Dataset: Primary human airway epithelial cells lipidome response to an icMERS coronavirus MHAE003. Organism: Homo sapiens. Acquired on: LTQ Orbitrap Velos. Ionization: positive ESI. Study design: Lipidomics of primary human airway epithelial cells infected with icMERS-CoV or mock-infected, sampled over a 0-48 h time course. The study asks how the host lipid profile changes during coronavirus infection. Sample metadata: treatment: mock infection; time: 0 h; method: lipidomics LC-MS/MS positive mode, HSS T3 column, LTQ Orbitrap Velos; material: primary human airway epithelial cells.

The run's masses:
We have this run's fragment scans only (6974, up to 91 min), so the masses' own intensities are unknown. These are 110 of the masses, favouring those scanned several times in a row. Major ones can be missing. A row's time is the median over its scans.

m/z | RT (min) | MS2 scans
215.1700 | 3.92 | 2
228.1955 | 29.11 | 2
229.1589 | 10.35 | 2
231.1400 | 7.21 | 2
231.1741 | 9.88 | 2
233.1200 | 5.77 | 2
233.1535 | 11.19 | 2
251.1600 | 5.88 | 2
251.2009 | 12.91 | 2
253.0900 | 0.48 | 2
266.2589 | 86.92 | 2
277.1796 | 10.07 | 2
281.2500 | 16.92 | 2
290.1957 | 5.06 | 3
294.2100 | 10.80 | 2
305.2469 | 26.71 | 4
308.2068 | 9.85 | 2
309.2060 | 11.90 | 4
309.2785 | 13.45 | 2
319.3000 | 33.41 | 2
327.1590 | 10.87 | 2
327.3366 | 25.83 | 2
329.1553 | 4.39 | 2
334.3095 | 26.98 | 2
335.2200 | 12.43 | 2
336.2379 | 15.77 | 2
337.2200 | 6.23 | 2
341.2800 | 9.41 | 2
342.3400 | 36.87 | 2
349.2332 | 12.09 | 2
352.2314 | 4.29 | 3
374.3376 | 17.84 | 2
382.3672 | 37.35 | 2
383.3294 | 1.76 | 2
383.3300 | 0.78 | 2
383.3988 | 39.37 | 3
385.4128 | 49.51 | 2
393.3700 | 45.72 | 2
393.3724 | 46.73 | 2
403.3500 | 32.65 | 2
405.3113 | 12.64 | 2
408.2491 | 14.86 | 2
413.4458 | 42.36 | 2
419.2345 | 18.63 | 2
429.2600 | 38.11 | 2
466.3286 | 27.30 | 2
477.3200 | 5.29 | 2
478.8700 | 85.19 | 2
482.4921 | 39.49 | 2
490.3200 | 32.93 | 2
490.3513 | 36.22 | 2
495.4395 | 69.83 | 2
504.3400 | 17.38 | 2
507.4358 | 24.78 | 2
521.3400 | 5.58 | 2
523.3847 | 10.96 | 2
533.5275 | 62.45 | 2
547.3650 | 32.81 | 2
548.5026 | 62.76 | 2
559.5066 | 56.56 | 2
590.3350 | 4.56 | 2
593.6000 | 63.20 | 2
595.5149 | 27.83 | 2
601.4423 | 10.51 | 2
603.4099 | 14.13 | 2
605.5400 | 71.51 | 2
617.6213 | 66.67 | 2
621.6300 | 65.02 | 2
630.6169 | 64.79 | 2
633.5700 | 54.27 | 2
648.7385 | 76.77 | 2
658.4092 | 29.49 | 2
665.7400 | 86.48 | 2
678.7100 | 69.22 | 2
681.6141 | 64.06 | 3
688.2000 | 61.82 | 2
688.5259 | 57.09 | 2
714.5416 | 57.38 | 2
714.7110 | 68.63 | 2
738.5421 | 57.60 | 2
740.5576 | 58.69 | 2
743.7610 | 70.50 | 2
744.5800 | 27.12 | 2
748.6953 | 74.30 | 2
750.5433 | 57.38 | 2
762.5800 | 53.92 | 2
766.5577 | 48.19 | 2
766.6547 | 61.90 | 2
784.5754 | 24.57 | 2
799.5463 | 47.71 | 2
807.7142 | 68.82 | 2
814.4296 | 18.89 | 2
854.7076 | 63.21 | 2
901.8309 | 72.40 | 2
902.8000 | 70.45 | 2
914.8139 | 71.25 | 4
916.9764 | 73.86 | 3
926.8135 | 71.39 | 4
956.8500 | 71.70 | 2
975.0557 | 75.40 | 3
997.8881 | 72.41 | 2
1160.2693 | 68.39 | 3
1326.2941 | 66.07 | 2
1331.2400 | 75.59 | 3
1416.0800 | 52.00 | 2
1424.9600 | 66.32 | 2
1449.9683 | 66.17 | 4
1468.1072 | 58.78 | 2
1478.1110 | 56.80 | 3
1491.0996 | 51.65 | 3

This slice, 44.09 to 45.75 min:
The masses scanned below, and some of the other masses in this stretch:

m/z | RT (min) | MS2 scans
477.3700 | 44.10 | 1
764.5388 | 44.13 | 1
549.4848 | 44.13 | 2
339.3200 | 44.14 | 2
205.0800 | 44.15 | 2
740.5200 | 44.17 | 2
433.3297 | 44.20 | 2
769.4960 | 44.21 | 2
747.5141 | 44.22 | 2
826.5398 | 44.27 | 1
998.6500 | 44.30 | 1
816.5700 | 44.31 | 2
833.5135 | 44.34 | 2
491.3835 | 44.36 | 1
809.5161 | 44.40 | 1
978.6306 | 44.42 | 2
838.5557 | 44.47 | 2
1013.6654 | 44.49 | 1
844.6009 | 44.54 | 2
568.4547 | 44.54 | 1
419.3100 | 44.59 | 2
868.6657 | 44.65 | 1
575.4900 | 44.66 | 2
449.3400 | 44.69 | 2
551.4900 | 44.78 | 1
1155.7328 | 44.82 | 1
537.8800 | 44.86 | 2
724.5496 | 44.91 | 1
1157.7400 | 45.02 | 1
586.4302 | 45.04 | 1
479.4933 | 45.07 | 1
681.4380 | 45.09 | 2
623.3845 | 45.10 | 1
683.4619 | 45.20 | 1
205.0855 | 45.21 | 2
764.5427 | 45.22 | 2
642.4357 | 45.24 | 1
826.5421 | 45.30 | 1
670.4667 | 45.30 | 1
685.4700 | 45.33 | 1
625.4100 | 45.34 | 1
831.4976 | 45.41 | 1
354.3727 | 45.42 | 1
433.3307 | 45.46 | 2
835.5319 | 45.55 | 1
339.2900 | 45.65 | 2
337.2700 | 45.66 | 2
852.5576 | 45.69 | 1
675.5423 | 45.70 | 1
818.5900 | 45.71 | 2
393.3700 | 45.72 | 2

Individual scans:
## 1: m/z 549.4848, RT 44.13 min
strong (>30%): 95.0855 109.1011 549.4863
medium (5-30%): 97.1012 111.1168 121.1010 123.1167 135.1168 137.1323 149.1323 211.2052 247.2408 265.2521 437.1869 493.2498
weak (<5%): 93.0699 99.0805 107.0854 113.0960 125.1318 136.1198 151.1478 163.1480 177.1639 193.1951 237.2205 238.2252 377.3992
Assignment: Ion C35H65O4+, likely [M+H-H2O]+ of C35H66O5; structure open. Likely class: Glycerolipids.
Peaks: 93.0699 C7H9+; 95.0855 C7H11+; 97.1012 C7H13+; 107.0854 C8H11+; 109.1011 C8H13+; 111.1168 C8H15+; 113.0960 C7H13O+; 121.1010 C9H13+; 123.1167 C9H15+; 125.1318 C9H17+; 135.1168 C10H15+; 137.1323 C10H17+; 149.1323 C11H17+; 151.1478 C11H19+; 163.1480 C12H19+; 193.1951 C14H25+; 211.2052 C14H27O+; 237.2205 C16H29O+; 247.2408 C18H31+; 265.2521 C18H33O+; 549.4863 C35H65O4+ precursor

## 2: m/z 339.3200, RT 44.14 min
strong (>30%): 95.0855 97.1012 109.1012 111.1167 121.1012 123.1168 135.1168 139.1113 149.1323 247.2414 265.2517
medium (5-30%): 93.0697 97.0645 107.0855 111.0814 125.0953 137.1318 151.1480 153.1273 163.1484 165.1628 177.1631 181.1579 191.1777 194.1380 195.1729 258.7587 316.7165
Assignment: Fragments with one fitting formula: 137.1318 C10H17+, 135.1168 C10H15+, 123.1168 C9H15+, 121.1012 C9H13+, 111.1167 C8H15+, 111.0814 C7H11O+, 109.1012 C8H13+, 107.0855 C8H11+, 97.1012 C7H13+, 95.0855 C7H11+, 93.0697 C7H9+. No confident formula. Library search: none.

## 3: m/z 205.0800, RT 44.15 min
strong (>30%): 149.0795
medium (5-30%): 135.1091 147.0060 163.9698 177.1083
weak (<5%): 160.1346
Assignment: [M+Na]+ of C6H10N6O; best candidate, uncertain: dacarbazine, CN(C)N=Nc1[nH]cnc1C(N)=O.
Peaks: 149.0795 C5H10N4Na+

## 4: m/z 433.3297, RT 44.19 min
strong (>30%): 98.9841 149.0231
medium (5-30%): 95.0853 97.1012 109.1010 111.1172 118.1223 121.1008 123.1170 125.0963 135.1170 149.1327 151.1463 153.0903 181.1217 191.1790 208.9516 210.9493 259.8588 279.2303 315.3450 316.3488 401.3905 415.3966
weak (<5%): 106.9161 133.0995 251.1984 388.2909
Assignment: Best ion formula, uncertain: C27H45O4+.

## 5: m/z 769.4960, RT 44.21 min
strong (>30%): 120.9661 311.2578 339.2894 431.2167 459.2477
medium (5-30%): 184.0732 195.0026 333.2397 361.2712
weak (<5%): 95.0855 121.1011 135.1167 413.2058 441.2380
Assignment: Best ion formula, uncertain: C40H75NaO10P+. Likely class: Glycerophospholipids.
Peaks: 195.0026 C3H9NaO6P+; 311.2578 C19H35O3+; 333.2397 C19H34NaO3+; 339.2894 C21H39O3+; 361.2712 C21H38NaO3+

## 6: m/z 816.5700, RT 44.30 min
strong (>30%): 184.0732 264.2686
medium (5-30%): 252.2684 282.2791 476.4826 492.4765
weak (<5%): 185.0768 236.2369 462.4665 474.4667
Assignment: Tentatively the lipid PC 36:3;O2 (C44H82NO10P, [M+H]+). A better scan would help confirm this.
Peaks: 184.0732 C5H15NO4P+; 252.2684 C17H34N+; 264.2686 C18H34N+; 282.2791 C18H36NO+; 474.4667 C32H60NO+; 476.4826 C32H62NO+; 492.4765 C32H62NO2+

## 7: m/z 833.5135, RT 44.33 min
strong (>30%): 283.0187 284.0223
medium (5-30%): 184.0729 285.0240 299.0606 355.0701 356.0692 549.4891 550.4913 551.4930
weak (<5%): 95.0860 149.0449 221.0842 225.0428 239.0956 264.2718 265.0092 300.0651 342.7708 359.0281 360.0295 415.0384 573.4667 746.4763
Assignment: Best ion formula, uncertain: C41H79NaO13P+. Likely class: Glycerophospholipids.
Peaks: 283.0187 C6H13NaO9P+; 549.4891 C35H65O4+

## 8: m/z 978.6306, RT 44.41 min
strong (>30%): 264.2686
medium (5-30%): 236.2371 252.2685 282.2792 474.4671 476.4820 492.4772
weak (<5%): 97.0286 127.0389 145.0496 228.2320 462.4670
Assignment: Ion C50H92NO17+, likely [M+H-H2O]+ of C50H93NO18; structure open. Likely class: Sphingolipids.
Possible structures for C50H93NO18 [M+H-H2O]+ (probability): CCCCCCCCCCCCCC=CC(O)C(COC1OC(CO)C(OC2OC(CO)C(OC3OC(CO)C(O)C(O)C3O)C(O)C2O)C(O)C1O)NC(=O)CCCCCCCCCCCCC, p=24%; iGb3Cer d18:1/14:0, CCCCCCCCCCCCCC=CC(O)C(COC1OC(CO)C(OC2OC(CO)C(O)C(OC3OC(CO)C(O)C(O)C3O)C2O)C(O)C1O)NC(=O)CCCCCCCCCCCCC, p=14%; not listed, p=62%
Peaks: 236.2371 C16H30N+; 252.2685 C17H34N+; 264.2686 C18H34N+; 282.2792 C18H36NO+; 474.4671 C32H60NO+; 476.4820 C32H62NO+; 492.4772 C32H62NO2+

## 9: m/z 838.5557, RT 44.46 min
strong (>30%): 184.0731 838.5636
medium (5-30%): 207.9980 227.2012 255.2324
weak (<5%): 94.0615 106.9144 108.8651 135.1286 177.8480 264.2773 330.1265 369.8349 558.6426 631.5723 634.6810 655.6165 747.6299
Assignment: Best ion formula, uncertain: C46H81NO10P+.
Peaks: 184.0731 C5H15NO4P+; 227.2012 C14H27O2+; 255.2324 C16H31O2+; 838.5636 C46H81NO10P+ precursor

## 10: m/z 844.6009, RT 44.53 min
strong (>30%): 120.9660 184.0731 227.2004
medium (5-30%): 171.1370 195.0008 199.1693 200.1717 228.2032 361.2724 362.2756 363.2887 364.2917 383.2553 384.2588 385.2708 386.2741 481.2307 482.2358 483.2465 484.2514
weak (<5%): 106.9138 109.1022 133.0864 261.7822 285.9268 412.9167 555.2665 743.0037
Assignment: Tentatively the lipid PS 40:2 (C46H86NO10P, [M+H]+).
Peaks: 171.1370 C10H19O2+; 184.0731 C5H15NO4P+; 199.1693 C12H23O2+; 227.2004 C14H27O2+; 361.2724 C23H37O3+; 363.2887 C23H39O3+; 383.2553 C18H40O6P+; 385.2708 C18H42O6P+

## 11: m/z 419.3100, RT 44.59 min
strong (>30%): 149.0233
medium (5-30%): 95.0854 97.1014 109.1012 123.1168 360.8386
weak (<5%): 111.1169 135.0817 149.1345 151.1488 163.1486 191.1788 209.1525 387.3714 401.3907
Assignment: Fragments with one fitting formula: 123.1168 C9H15+, 109.1012 C8H13+, 97.1014 C7H13+, 95.0854 C7H11+. No confident formula. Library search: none.

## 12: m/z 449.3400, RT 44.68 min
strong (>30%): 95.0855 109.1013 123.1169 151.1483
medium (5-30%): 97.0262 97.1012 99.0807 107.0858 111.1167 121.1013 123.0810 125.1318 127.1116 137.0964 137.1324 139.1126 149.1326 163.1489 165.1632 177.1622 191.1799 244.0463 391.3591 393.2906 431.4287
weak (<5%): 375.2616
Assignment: Formula candidates: C31H45O2+ 0.60. Assuming C31H45O2+: peaks explained: 191.1799 C14H23+, 165.1632 C12H21+, 163.1489 C12H19+, 151.1483 C11H19+, 149.1326 C11H17+, 139.1126 C9H15O+, 137.1324 C10H17+, 137.0964 C9H13O+, 127.1116 C8H15O+, 125.1318 C9H17+, 123.1169 C9H15+, 123.0810 C8H11O+, 121.1013 C9H13+, 111.1167 C8H15+, 109.1013 C8H13+, 107.0858 C8H11+, 99.0807 C6H11O+, 97.1012 C7H13+, 95.0855 C7H11+. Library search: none.

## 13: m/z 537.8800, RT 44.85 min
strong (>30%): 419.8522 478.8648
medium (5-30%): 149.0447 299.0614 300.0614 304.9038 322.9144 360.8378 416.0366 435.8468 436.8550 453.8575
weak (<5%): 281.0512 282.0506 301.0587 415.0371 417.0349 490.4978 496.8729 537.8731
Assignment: Reads as inorganic or metal-containing ion.

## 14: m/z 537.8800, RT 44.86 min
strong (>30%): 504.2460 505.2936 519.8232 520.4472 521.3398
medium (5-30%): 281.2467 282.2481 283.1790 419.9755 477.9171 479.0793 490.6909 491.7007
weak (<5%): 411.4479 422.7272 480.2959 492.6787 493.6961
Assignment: Reads as inorganic or metal-containing ion. A better scan would help confirm this.

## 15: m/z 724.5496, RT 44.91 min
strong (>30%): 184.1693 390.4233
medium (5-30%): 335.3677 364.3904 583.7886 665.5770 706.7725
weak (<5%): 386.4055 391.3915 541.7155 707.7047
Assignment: Formula candidates: C45H74NO6+ 0.29. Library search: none.

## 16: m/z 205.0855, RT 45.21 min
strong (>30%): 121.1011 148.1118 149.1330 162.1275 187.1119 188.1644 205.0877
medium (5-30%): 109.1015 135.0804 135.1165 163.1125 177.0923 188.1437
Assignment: Best ion formula, uncertain: C12H13O3+. The call may need more than this one scan.

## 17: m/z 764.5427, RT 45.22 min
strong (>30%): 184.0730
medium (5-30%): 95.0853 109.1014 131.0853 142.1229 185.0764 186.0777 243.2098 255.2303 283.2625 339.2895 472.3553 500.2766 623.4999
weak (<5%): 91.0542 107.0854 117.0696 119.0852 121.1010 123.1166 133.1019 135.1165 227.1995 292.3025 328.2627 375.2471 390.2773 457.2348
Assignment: Likely the lipid PC 32:1;O2 (C40H78NO10P, [M+H]+).
Peaks: 91.0542 C7H7+; 95.0853 C7H11+; 109.1014 C8H13+; 119.0852 C9H11+; 121.1010 C9H13+; 131.0853 C10H11+; 142.1229 C8H16NO+; 184.0730 C5H15NO4P+; 243.2098 C18H27+; 255.2303 C16H31O2+; 283.2625 C18H35O2+; 339.2895 C21H39O3+; 472.3553 C26H51NO4P+; 623.4999 C34H72O7P+

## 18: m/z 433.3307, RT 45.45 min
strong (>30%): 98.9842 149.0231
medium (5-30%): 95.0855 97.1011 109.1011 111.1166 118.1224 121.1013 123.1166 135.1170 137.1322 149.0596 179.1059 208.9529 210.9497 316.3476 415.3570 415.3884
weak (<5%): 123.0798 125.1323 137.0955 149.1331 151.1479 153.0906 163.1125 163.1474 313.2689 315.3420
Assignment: Best ion formula, uncertain: C27H45O4+. A better scan would help confirm this.

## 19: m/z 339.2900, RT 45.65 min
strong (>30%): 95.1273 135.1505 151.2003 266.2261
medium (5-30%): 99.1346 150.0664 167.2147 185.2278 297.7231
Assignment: Composition C21H39O3+; not identified further. A better scan would help confirm this. Much of the strong signal is not assigned to this ion.

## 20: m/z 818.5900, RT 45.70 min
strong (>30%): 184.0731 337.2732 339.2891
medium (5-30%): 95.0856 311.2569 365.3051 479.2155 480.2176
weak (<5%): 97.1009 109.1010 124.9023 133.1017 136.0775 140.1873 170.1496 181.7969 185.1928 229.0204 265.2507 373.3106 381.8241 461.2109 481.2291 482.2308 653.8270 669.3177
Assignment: Best ion formula, uncertain: C44H85NO10P+.
Peaks: 95.0856 C7H11+; 133.1017 C10H13+; 184.0731 C5H15NO4P+; 311.2569 C19H35O3+; 337.2732 C21H37O3+; 339.2891 C21H39O3+; 365.3051 C23H41O3+

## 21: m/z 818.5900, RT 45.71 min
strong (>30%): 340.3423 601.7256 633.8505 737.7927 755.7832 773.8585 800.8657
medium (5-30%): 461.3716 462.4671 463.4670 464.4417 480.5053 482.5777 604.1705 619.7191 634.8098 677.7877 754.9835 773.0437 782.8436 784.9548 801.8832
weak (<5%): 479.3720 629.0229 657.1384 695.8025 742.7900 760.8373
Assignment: Best ion formula, uncertain: C44H85NO10P+. A better scan would help confirm this. Much of the strong signal is not assigned to this ion.

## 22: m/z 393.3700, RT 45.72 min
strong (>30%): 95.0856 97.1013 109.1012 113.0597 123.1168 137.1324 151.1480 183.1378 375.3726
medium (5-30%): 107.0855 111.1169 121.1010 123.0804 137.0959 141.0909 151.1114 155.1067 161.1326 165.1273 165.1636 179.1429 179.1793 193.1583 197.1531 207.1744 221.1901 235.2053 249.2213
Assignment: Best ion formula, uncertain: C26H49O2+.
Peaks: 95.0856 C7H11+; 97.1013 C7H13+; 107.0855 C8H11+; 109.1012 C8H13+; 111.1169 C8H15+; 113.0597 C6H9O2+; 121.1010 C9H13+; 123.0804 C8H11O+; 123.1168 C9H15+; 137.0959 C9H13O+; 137.1324 C10H17+; 141.0909 C8H13O2+; 151.1114 C10H15O+; 151.1480 C11H19+; 155.1067 C9H15O2+; 161.1326 C12H17+; 165.1273 C11H17O+; 165.1636 C12H21+; 179.1429 C12H19O+; 179.1793 C13H23+; 183.1378 C11H19O2+; 193.1583 C13H21O+; 197.1531 C12H21O2+; 207.1744 C14H23O+; 221.1901 C15H25O+; 235.2053 C16H27O+; 249.2213 C17H29O+

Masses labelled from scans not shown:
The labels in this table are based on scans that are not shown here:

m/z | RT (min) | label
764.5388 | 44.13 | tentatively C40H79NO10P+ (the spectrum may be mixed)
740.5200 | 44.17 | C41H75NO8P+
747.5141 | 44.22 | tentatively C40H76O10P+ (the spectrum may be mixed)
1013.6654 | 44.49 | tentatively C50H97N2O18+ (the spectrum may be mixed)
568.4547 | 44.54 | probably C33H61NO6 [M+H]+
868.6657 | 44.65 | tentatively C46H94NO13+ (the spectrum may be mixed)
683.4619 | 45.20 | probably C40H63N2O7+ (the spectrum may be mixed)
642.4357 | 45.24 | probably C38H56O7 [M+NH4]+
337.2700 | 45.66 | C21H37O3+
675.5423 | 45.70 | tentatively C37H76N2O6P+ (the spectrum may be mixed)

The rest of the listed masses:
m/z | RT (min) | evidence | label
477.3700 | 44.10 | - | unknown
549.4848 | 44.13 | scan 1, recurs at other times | probably C35H66O5 [M+H-H2O]+ (perhaps background, or a peak's tail)
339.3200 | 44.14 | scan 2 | unknown
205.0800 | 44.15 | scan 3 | tentatively dacarbazine, C6H10N6O [M+Na]+
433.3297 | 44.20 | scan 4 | tentatively C27H45O4+
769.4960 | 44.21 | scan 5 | tentatively C40H75NaO10P+
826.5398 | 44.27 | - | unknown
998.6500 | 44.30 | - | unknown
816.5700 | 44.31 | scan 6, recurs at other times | tentatively PC 36:3;O2, C44H82NO10P [M+H]+ (perhaps background, or a peak's tail)
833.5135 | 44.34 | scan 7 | tentatively C41H79NaO13P+
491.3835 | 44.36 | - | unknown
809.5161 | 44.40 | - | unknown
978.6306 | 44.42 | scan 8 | probably C50H93NO18 [M+H-H2O]+
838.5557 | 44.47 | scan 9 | tentatively C46H81NO10P+
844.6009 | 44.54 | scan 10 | tentatively PS 40:2, C46H86NO10P [M+H]+
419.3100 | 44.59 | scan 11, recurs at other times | unknown (perhaps background, or a peak's tail)
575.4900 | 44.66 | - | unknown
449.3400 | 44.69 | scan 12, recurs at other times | unknown (perhaps background, or a peak's tail)
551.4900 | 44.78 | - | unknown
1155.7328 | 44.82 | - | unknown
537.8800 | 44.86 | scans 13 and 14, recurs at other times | probably an inorganic or metal-containing ion (perhaps background, or a peak's tail)
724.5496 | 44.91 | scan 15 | unknown
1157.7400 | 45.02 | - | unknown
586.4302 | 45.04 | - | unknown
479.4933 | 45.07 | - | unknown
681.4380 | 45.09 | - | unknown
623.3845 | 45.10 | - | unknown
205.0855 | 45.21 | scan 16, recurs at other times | tentatively C12H13O3+ (perhaps background, or a peak's tail)
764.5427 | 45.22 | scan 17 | likely PC 32:1;O2, C40H78NO10P [M+H]+
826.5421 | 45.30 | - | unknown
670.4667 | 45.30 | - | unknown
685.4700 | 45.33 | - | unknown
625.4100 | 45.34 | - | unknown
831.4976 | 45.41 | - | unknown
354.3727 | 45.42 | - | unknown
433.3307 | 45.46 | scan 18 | tentatively C27H45O4+
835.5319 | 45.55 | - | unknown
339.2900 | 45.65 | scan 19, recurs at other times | probably C21H39O3+ (the spectrum may be mixed) (perhaps background, or a peak's tail)
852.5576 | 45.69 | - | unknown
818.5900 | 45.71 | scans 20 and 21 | tentatively C44H85NO10P+
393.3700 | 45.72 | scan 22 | tentatively C26H49O2+